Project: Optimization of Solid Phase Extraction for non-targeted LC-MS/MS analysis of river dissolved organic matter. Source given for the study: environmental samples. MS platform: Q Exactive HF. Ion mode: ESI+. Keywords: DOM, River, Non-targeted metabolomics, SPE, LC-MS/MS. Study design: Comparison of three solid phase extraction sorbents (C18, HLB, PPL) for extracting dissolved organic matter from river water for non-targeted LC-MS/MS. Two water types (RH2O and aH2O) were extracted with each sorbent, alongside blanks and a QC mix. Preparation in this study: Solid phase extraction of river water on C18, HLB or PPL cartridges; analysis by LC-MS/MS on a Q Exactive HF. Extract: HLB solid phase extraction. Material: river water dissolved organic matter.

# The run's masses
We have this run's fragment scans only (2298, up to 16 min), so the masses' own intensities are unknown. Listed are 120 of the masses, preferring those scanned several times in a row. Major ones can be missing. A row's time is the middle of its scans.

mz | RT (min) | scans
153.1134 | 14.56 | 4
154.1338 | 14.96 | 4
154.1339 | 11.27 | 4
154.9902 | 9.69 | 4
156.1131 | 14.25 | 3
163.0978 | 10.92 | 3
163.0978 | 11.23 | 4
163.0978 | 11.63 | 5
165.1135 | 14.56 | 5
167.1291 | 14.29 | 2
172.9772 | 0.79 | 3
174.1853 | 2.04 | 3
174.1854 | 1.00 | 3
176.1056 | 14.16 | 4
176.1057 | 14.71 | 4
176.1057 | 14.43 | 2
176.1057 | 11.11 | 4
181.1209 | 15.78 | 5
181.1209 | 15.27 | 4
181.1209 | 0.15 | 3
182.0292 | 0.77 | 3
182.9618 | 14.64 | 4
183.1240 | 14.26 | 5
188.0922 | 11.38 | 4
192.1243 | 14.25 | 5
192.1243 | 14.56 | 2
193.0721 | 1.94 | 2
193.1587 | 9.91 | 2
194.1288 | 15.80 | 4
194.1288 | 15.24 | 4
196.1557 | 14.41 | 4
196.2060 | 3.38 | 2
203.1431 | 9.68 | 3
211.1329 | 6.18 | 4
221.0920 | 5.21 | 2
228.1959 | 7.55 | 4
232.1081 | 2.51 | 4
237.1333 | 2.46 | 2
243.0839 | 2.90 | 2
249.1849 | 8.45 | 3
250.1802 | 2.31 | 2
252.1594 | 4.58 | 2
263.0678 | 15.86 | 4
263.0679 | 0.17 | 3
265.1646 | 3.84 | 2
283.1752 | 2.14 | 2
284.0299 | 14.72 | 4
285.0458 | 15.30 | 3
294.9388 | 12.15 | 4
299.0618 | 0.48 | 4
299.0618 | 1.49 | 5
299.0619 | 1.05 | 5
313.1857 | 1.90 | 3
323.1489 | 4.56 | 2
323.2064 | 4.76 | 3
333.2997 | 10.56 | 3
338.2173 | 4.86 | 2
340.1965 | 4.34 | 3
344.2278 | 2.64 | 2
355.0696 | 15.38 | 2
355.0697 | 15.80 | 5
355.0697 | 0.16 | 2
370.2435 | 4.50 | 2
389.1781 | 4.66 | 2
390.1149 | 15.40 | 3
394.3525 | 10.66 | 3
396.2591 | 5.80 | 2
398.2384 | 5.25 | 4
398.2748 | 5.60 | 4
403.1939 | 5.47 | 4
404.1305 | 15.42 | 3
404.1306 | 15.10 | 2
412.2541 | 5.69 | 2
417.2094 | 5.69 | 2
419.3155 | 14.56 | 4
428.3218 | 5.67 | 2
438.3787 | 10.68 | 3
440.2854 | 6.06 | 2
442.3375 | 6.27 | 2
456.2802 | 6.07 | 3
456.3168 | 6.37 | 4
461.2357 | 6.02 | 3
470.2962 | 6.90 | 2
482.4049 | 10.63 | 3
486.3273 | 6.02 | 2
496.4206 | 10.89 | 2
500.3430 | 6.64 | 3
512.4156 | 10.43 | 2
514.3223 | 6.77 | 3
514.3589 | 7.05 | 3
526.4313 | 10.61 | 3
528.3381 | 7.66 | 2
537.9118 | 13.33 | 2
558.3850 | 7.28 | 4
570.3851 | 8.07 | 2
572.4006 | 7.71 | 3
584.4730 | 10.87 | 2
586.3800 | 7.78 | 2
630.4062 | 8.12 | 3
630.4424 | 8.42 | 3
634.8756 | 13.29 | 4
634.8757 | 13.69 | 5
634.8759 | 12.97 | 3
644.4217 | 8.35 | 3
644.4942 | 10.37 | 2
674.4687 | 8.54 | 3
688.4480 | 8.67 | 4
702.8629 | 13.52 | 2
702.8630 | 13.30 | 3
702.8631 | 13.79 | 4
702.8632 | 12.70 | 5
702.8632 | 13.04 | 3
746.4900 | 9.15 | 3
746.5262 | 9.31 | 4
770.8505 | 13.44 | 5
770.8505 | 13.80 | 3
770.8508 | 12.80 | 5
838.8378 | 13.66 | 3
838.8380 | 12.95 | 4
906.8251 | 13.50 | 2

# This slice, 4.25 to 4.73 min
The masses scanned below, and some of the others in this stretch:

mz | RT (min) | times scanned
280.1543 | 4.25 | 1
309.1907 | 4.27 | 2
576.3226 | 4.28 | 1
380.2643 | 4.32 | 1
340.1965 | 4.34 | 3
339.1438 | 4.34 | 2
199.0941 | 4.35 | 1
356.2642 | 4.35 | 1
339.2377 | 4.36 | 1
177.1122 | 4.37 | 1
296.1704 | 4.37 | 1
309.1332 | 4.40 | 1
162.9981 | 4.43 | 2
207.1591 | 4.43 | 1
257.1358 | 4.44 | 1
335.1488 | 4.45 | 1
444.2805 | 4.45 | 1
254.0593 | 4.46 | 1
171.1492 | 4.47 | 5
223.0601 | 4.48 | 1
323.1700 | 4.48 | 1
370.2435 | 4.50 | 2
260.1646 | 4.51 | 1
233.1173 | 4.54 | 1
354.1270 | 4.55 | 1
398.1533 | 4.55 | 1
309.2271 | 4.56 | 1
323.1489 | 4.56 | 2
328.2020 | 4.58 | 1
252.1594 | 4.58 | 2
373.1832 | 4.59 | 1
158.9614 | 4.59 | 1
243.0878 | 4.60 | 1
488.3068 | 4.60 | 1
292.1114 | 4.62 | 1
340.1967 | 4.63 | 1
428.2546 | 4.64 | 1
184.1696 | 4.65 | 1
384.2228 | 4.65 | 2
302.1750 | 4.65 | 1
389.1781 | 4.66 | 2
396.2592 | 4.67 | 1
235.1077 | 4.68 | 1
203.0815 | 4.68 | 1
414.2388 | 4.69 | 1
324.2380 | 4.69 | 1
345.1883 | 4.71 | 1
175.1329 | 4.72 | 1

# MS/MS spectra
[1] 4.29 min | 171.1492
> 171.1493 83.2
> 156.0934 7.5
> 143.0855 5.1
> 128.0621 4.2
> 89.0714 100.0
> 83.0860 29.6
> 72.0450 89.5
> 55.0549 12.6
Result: C9H19N2O+; most likely C9H18N2O as [M+H]+. No structure assigned. Estimated probability 0.89.
Structure candidates for C9H18N2O [M+H]+, most likely first: 3-Cyclohexyl-1,1-dimethylurea, CN(C)C(=O)NC1CCCCC1 (0.24); none of these (0.76)
Annotated peaks: m/z 171.1493 C9H19N2O+ (precursor); m/z 89.0714 C3H9N2O+ loss of C6H10; m/z 83.0860 C6H11+ loss of C3H8N2O; m/z 72.0450 C3H6NO+ loss of C6H13N; m/z 55.0549 C4H7+

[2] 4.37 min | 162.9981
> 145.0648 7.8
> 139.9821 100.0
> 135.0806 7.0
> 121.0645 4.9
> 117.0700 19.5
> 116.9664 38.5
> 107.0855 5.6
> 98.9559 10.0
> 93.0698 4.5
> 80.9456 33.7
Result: Reads as inorganic or metal-containing ion. Estimated probability 0.80.

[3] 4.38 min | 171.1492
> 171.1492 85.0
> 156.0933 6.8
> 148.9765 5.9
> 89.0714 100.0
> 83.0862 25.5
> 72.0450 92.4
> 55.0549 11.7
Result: C9H19N2O+; most likely C9H18N2O as [M+H]+. No structure assigned. Estimated probability 0.90.
Structure candidates for C9H18N2O [M+H]+, most likely first: 3-Cyclohexyl-1,1-dimethylurea, CN(C)C(=O)NC1CCCCC1 (0.24); none of these (0.76)
Annotated peaks: m/z 171.1492 C9H19N2O+ (precursor); m/z 89.0714 C3H9N2O+ loss of C6H10; m/z 83.0862 C6H11+ loss of C3H8N2O; m/z 72.0450 C3H6NO+ loss of C6H13N; m/z 55.0549 C4H7+

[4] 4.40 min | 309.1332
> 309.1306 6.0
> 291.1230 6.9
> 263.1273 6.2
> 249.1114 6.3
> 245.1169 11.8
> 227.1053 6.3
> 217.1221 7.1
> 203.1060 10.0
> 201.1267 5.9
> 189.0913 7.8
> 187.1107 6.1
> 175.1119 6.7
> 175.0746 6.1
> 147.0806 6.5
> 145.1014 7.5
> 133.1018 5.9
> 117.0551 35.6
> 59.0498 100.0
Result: C16H21O6+; most likely C16H20O6 as [M+H]+. No structure assigned. Estimated probability 0.85.
Annotated peaks: m/z 309.1306 C16H21O6+ (precursor); m/z 291.1230 C16H19O5+ loss of H2O; m/z 263.1273 C15H19O4+ loss of CH2O2; m/z 245.1169 C15H17O3+ loss of CH2O2 + H2O; m/z 217.1221 C14H17O2+ loss of C2H4O4; m/z 201.1267 C14H17O+; m/z 189.0913 C12H13O2+; m/z 175.1119 C12H15O+; m/z 175.0746 C11H11O2+; m/z 147.0806 C10H11O+; m/z 145.1014 C11H13+; m/z 133.1018 C10H13+; m/z 117.0551 C5H9O3+; m/z 59.0498 C3H7O+

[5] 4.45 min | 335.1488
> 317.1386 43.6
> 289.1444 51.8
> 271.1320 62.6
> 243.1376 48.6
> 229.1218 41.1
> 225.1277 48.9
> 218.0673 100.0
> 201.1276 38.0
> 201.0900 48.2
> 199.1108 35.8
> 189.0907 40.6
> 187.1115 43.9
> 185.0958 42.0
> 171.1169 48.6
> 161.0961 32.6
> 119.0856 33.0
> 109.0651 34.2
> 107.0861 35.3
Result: C18H23O6+; most likely C18H22O6 as [M+H]+. No structure assigned. Estimated probability 0.84.
Annotated peaks: m/z 317.1386 C18H21O5+ loss of H2O; m/z 289.1444 C17H21O4+ loss of CH2O2; m/z 243.1376 C16H19O2+ loss of C2H4O4; m/z 229.1218 C15H17O2+; m/z 225.1277 C16H17O+; m/z 201.1276 C14H17O+; m/z 189.0907 C12H13O2+; m/z 187.1115 C13H15O+; m/z 185.0958 C13H13O+; m/z 171.1169 C13H15+; m/z 161.0961 C11H13O+; m/z 119.0856 C9H11+; m/z 109.0651 C7H9O+; m/z 107.0861 C8H11+

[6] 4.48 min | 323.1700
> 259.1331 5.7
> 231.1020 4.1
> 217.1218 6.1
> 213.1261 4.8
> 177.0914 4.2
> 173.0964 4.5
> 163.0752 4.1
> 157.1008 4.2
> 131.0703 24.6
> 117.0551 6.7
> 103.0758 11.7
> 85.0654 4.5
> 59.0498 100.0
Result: C14H27O8+; most likely C14H26O8 as [M+H]+. No structure assigned. Estimated probability 0.89.
Annotated peaks: m/z 177.0914 C11H13O2+; m/z 173.0964 C12H13O+; m/z 163.0752 C10H11O2+; m/z 157.1008 C12H13+; m/z 131.0703 C6H11O3+; m/z 117.0551 C5H9O3+; m/z 103.0758 C5H11O2+; m/z 85.0654 C5H9O+; m/z 59.0498 C3H7O+

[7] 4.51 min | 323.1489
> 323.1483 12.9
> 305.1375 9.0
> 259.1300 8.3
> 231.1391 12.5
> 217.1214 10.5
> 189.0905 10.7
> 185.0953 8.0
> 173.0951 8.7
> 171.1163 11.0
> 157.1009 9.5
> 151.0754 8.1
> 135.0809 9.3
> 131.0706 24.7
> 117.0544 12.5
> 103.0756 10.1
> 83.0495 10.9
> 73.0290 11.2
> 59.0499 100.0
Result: C17H23O6+; most likely C17H22O6 as [M+H]+. No structure assigned. Estimated probability 0.79.
Annotated peaks: m/z 323.1483 C17H23O6+ (precursor); m/z 231.1391 C15H19O2+ loss of C2H4O4; m/z 189.0905 C12H13O2+; m/z 171.1163 C13H15+; m/z 157.1009 C12H13+; m/z 151.0754 C9H11O2+; m/z 135.0809 C9H11O+; m/z 131.0706 C6H11O3+; m/z 117.0544 C5H9O3+; m/z 103.0756 C5H11O2+; m/z 83.0495 C5H7O+; m/z 73.0290 C3H5O2+; m/z 59.0499 C3H7O+

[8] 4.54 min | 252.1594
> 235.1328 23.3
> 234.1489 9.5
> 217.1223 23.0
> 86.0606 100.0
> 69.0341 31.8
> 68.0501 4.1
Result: C14H22NO3+; most likely C14H21NO3 as [M+H]+. No structure assigned. Estimated probability 0.90.
Annotated peaks: m/z 235.1328 C14H19O3+ loss of NH3; m/z 234.1489 C14H20NO2+ loss of H2O; m/z 217.1223 C14H17O2+ loss of H2O + NH3; m/z 86.0606 C4H8NO+; m/z 69.0341 C4H5O+; m/z 68.0501 C4H6N+

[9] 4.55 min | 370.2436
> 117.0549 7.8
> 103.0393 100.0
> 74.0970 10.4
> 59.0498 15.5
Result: C16H36NO8+; most likely C16H32O8 as [M+NH4]+. No structure assigned. Estimated probability 0.96. Likely class: Carboxylic acids and derivatives.
Structure candidates for C16H32O8 [M+NH4]+, most likely first: CC(C)(C)OC(=O)COCCOCCOCCOCCOCCO (0.19); none of these (0.81)
Annotated peaks: m/z 117.0549 C5H9O3+; m/z 103.0393 C4H7O3+; m/z 59.0498 C3H7O+

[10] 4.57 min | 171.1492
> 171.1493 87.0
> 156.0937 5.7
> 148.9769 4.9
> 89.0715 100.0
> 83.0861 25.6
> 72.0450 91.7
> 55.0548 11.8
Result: C9H19N2O+; most likely C9H18N2O as [M+H]+. No structure assigned. Estimated probability 0.90.
Structure candidates for C9H18N2O [M+H]+, most likely first: 3-Cyclohexyl-1,1-dimethylurea, CN(C)C(=O)NC1CCCCC1 (0.24); none of these (0.76)
Annotated peaks: m/z 171.1493 C9H19N2O+ (precursor); m/z 89.0715 C3H9N2O+ loss of C6H10; m/z 83.0861 C6H11+ loss of C3H8N2O; m/z 72.0450 C3H6NO+ loss of C6H13N; m/z 55.0548 C4H7+

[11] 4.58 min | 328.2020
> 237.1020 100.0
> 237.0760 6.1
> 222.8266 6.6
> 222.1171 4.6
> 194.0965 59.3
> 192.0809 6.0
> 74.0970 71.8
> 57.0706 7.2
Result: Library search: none. Candidate ion formulas, none certain: C19H26N3O2+ 0.47. Small ions: 74.0970 C4H12N+.

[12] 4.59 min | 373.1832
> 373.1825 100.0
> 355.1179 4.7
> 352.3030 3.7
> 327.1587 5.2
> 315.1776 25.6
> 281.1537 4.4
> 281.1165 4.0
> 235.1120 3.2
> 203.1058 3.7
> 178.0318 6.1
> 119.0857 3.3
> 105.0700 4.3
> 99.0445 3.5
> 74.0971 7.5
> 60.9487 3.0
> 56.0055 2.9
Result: Tentative composition C16H30NaO8+. This ion alone may not settle the call.

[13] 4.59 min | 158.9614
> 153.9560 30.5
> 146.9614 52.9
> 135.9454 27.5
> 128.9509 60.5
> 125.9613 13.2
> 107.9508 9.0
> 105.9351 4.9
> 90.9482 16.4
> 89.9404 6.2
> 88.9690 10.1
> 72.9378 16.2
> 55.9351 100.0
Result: Reads as salt cluster ion. Estimated probability 0.80.

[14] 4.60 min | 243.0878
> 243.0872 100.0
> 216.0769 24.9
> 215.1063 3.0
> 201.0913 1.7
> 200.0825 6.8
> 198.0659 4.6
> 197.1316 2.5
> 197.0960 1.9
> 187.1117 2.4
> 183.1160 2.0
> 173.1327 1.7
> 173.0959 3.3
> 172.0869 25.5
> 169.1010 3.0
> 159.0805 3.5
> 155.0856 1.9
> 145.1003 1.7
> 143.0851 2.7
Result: Tentatively lumichrome, Cc1cc2nc3[nH]c(=O)[nH]c(=O)c3nc2cc1C (C12H10N4O2, [M+H]+). Estimated probability 0.66. Likely class: Pteridines and derivatives.
Structure candidates for C12H10N4O2 [M+H]+, most likely first: lumichrome, Cc1cc2nc3[nH]c(=O)[nH]c(=O)c3nc2cc1C (0.66); 8,9-dimethyl-1H-pyrimido[5,4-c]cinnoline-2,4-dione, Cc1cc2nnc3c(=O)[nH]c(=O)[nH]c3c2cc1C (0.07); none of these (0.27)
Annotated peaks: m/z 243.0872 C12H11N4O2+ (precursor); m/z 216.0769 C11H10N3O2+ loss of HCN; m/z 200.0825 C11H10N3O+ loss of HNCO; m/z 198.0659 C11H8N3O+ loss of CH3NO; m/z 173.0959 C10H11N3+•; m/z 172.0869 C10H10N3+ loss of C2HNO2

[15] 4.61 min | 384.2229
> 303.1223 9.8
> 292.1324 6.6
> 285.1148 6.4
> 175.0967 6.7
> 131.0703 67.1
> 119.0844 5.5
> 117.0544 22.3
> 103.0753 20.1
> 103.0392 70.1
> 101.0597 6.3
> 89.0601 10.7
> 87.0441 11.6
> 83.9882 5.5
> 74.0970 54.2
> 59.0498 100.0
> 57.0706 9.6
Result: Composition C16H34NO9+; not identified further. Estimated probability 0.98. Likely class: Carboxylic acids and derivatives.
Annotated peaks: m/z 175.0967 C8H15O4+; m/z 131.0703 C6H11O3+; m/z 117.0544 C5H9O3+; m/z 103.0753 C5H11O2+; m/z 103.0392 C4H7O3+; m/z 101.0597 C5H9O2+; m/z 89.0601 C4H9O2+; m/z 87.0441 C4H7O2+; m/z 59.0498 C3H7O+; m/z 57.0706 C4H9+

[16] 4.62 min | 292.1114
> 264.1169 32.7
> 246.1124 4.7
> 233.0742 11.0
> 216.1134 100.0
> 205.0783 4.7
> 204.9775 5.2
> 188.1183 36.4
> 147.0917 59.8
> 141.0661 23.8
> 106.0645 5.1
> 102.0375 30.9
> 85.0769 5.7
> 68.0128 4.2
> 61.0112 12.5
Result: C14H18N3O2S+; most likely C14H17N3O2S as [M+H]+. No structure assigned. Estimated probability 0.73.
Annotated peaks: m/z 264.1169 C13H18N3OS+ loss of CO; m/z 233.0742 C12H13N2OS+ loss of C2H5NO; m/z 216.1134 C12H14N3O+ loss of C2H4OS; m/z 188.1183 C11H14N3+; m/z 147.0917 C9H11N2+; m/z 141.0661 C6H9N2O2+; m/z 106.0645 C7H8N+; m/z 102.0375 C4H8NS+; m/z 85.0769 C4H9N2+; m/z 68.0128 C3H2NO+; m/z 61.0112 C2H5S+

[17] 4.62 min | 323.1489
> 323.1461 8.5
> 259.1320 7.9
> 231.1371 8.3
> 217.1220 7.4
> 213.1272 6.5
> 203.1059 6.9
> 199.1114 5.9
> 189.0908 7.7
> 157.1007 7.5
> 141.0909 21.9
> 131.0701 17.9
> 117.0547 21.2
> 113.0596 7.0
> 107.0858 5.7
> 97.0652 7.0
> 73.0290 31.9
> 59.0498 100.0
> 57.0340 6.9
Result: C17H23O6+; most likely C17H22O6 as [M+H]+. No structure assigned. Estimated probability 0.79.
Annotated peaks: m/z 323.1461 C17H23O6+ (precursor); m/z 217.1220 C14H17O2+; m/z 213.1272 C15H17O+; m/z 199.1114 C14H15O+; m/z 189.0908 C12H13O2+; m/z 157.1007 C12H13+; m/z 141.0909 C8H13O2+; m/z 131.0701 C6H11O3+; m/z 117.0547 C5H9O3+; m/z 113.0596 C6H9O2+; m/z 107.0858 C8H11+; m/z 97.0652 C6H9O+; m/z 73.0290 C3H5O2+; m/z 59.0498 C3H7O+; m/z 57.0340 C3H5O+

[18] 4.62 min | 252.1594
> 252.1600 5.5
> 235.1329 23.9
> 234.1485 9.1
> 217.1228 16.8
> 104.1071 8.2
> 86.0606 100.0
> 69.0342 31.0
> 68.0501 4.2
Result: C14H22NO3+; most likely C14H21NO3 as [M+H]+. No structure assigned. Estimated probability 0.90.
Annotated peaks: m/z 252.1600 C14H22NO3+ (precursor); m/z 235.1329 C14H19O3+ loss of NH3; m/z 234.1485 C14H20NO2+ loss of H2O; m/z 217.1228 C14H17O2+ loss of H2O + NH3; m/z 104.1071 C5H14NO+; m/z 86.0606 C4H8NO+; m/z 69.0342 C4H5O+; m/z 68.0501 C4H6N+

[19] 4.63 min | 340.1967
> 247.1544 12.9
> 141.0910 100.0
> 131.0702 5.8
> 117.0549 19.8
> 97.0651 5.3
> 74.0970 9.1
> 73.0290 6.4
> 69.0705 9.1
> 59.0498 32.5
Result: C14H30NO8+; most likely C14H26O8 as [M+NH4]+. No structure assigned. Estimated probability 0.98.
Annotated peaks: m/z 247.1544 C12H23O5+ loss of C2H7NO3; m/z 141.0910 C8H13O2+; m/z 131.0702 C6H11O3+; m/z 117.0549 C5H9O3+; m/z 97.0651 C6H9O+; m/z 73.0290 C3H5O2+; m/z 69.0705 C5H9+; m/z 59.0498 C3H7O+

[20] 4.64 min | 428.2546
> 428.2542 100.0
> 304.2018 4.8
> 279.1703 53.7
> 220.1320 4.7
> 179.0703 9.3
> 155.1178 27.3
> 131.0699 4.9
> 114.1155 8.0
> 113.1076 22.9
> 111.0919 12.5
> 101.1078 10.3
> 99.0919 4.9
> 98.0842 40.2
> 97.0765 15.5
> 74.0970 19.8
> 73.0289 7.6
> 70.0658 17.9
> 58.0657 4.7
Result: [M+H]+ of Ranolazine (C24H33N3O4); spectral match. COc1ccccc1OCC(O)CN1CCN(CC(=O)Nc2c(C)cccc2C)CC1. Belongs to Benzenoids / Phenol ethers.
Annotated peaks: m/z 428.2542 C24H34N3O4+ (precursor); m/z 304.2018 C17H26N3O2+ (piece *CC(O)CN1CCN(CC(=O)Nc2c(C)cccc2C)CC1); m/z 279.1703 C15H23N2O3+ (piece *CN1CCN(CC(O)COc2ccccc2OC)CC1); m/z 179.0703 C10H11O3+; m/z 155.1178 C8H15N2O+; m/z 113.1076 C6H13N2+; m/z 111.0919 C6H11N2+; m/z 101.1078 C5H13N2+; m/z 99.0919 C5H11N2+; m/z 97.0765 C5H9N2+; m/z 70.0658 C4H8N+; m/z 58.0657 C3H8N+

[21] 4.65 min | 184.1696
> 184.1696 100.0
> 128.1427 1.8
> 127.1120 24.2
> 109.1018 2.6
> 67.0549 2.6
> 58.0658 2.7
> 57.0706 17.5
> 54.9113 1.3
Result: Tentatively N-cyclopropyloctanamide, CCCCCCCC(=O)NC1CC1 (C11H21NO, [M+H]+). Estimated probability 0.68.
Structure candidates for C11H21NO [M+H]+, most likely first: N-cyclopropyloctanamide, CCCCCCCC(=O)NC1CC1 (0.68); none of these (0.32)
Annotated peaks: m/z 184.1696 C11H22NO+ (precursor); m/z 128.1427 C8H18N+ loss of C3H4O; m/z 127.1120 C8H15O+ loss of C3H7N; m/z 109.1018 C8H13+ loss of C3H9NO; m/z 67.0549 C5H7+; m/z 58.0658 C3H8N+; m/z 57.0706 C4H9+

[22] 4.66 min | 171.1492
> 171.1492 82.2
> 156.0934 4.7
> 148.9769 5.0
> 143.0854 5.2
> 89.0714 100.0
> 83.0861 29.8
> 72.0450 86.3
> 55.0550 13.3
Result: C9H19N2O+; most likely C9H18N2O as [M+H]+. No structure assigned. Estimated probability 0.90.
Structure candidates for C9H18N2O [M+H]+, most likely first: 3-Cyclohexyl-1,1-dimethylurea, CN(C)C(=O)NC1CCCCC1 (0.24); none of these (0.76)
Annotated peaks: m/z 171.1492 C9H19N2O+ (precursor); m/z 89.0714 C3H9N2O+ loss of C6H10; m/z 83.0861 C6H11+ loss of C3H8N2O; m/z 72.0450 C3H6NO+ loss of C6H13N; m/z 55.0550 C4H7+

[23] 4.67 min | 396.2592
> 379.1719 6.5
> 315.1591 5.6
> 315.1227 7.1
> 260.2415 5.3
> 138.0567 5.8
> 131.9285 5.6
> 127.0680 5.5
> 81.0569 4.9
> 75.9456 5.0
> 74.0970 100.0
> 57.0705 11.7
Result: Composition C18H38NO8+; not identified further. This ion alone may not settle the call. Estimated probability 0.90.
Annotated peaks: m/z 74.0970 C4H12N+; m/z 57.0705 C4H9+

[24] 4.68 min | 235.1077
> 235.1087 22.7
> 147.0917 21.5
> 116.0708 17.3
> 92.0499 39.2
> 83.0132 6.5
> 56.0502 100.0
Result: Composition C12H15N2O3+; not identified further. Estimated probability 0.99.
Annotated peaks: m/z 235.1087 C12H15N2O3+ (precursor); m/z 147.0917 C9H11N2+ loss of C3H4O3; m/z 116.0708 C5H10NO2+; m/z 92.0499 C6H6N+; m/z 83.0132 C4H3O2+; m/z 56.0502 C3H6N+

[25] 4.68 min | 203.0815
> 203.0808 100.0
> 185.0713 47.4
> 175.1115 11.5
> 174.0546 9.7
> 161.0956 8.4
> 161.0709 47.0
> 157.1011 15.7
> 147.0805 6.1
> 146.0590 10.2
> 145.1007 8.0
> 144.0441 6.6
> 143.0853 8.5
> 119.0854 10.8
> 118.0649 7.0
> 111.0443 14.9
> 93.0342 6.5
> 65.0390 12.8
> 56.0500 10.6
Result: C11H11N2O2+; most likely C11H10N2O2 as [M+H]+. No structure assigned. Estimated probability 0.82.
Annotated peaks: m/z 203.0808 C11H11N2O2+ (precursor); m/z 185.0713 C11H9N2O+ loss of H2O; m/z 174.0546 C10H8NO2+ loss of CH3N; m/z 161.0709 C9H9N2O+ loss of C2H2O; m/z 147.0805 C10H11O+ loss of CN2O; m/z 144.0441 C9H6NO+ loss of C2H5NO; m/z 119.0854 C9H11+ loss of C2N2O2; m/z 118.0649 C8H8N+ loss of C3H3NO2; m/z 111.0443 C6H7O2+ loss of C5H4N2; m/z 93.0342 C6H5O+; m/z 65.0390 C5H5+; m/z 56.0500 C3H6N+

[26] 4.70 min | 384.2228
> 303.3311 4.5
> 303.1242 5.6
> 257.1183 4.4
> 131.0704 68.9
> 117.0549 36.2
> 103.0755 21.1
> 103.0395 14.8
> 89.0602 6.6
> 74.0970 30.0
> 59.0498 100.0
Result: Composition C16H34NO9+; not identified further. Estimated probability 0.98. Likely class: Carboxylic acids and derivatives.
Annotated peaks: m/z 131.0704 C6H11O3+; m/z 117.0549 C5H9O3+; m/z 103.0755 C5H11O2+; m/z 103.0395 C4H7O3+; m/z 89.0602 C4H9O2+; m/z 59.0498 C3H7O+

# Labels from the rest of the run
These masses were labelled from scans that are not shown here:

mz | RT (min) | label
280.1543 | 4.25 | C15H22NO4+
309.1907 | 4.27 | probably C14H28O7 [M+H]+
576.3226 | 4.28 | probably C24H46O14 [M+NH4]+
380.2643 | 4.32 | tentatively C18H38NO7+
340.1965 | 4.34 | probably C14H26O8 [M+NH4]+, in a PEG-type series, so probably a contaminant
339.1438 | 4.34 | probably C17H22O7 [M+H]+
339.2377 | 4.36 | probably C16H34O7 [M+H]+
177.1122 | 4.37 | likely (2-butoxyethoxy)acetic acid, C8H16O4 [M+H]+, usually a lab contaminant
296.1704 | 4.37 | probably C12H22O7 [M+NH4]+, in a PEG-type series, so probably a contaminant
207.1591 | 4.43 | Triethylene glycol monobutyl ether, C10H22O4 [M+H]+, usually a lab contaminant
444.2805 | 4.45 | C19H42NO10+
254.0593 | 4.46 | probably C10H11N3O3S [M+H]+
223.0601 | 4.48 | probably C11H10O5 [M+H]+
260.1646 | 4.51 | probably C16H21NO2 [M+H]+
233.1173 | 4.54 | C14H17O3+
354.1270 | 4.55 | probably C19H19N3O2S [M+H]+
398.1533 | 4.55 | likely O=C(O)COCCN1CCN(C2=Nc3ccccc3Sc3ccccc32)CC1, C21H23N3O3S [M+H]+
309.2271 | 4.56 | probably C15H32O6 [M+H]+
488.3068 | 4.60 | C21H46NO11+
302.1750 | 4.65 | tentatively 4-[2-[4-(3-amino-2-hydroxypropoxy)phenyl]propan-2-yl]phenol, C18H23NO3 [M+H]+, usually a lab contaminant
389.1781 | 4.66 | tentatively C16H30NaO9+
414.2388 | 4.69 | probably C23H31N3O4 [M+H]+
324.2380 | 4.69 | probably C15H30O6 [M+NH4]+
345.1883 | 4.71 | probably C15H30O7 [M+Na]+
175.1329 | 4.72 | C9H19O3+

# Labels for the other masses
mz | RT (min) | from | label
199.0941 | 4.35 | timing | probably [M+Na]+ of the molecule that gives 177.1122 (likely (2-butoxyethoxy)acetic acid), usually a lab contaminant
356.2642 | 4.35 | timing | probably [M+NH4]+ of the molecule that gives 339.2377 (C16H34O7)
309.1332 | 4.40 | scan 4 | probably C16H20O6 [M+H]+
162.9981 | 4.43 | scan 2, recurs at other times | probably an inorganic or metal-containing ion (perhaps background, or a peak's tail)
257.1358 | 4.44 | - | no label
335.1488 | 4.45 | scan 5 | probably C18H22O6 [M+H]+
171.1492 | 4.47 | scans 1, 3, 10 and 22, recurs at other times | probably C9H18N2O [M+H]+ (perhaps background, or a peak's tail)
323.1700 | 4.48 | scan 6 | probably C14H26O8 [M+H]+
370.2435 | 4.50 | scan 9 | probably C16H32O8 [M+NH4]+, in a PEG-type series, so probably a contaminant
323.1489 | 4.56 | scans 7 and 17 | probably C17H22O6 [M+H]+
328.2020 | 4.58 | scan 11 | no label
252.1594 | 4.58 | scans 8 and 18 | probably C14H21NO3 [M+H]+
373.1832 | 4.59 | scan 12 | tentatively C16H30NaO8+
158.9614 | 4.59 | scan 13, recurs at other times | probably a salt cluster ion (perhaps background, or a peak's tail)
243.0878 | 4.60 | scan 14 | tentatively lumichrome, C12H10N4O2 [M+H]+
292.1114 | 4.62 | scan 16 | probably C14H17N3O2S [M+H]+
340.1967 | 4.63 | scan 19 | probably C14H26O8 [M+NH4]+, in a PEG-type series, so probably a contaminant
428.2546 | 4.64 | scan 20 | putatively Ranolazine, C24H33N3O4 [M+H]+
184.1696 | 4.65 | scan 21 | tentatively N-cyclopropyloctanamide, C11H21NO [M+H]+
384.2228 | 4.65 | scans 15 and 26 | C16H34NO9+, in a PEG-type series, so probably a contaminant
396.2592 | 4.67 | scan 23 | probably C18H38NO8+
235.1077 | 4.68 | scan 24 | C12H15N2O3+
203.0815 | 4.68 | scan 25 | probably C11H10N2O2 [M+H]+

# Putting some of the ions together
- At 4.36 min, 2 masses probably come from one molecule, C16H34O7: 339.2377 [M+H]+ and 356.2642 [M+NH4]+.
- At 4.37 min, 2 masses probably come from one molecule, likely (2-butoxyethoxy)acetic acid (C8H16O4), usually a lab contaminant: 177.1122 [M+H]+ and 199.0941 [M+Na]+.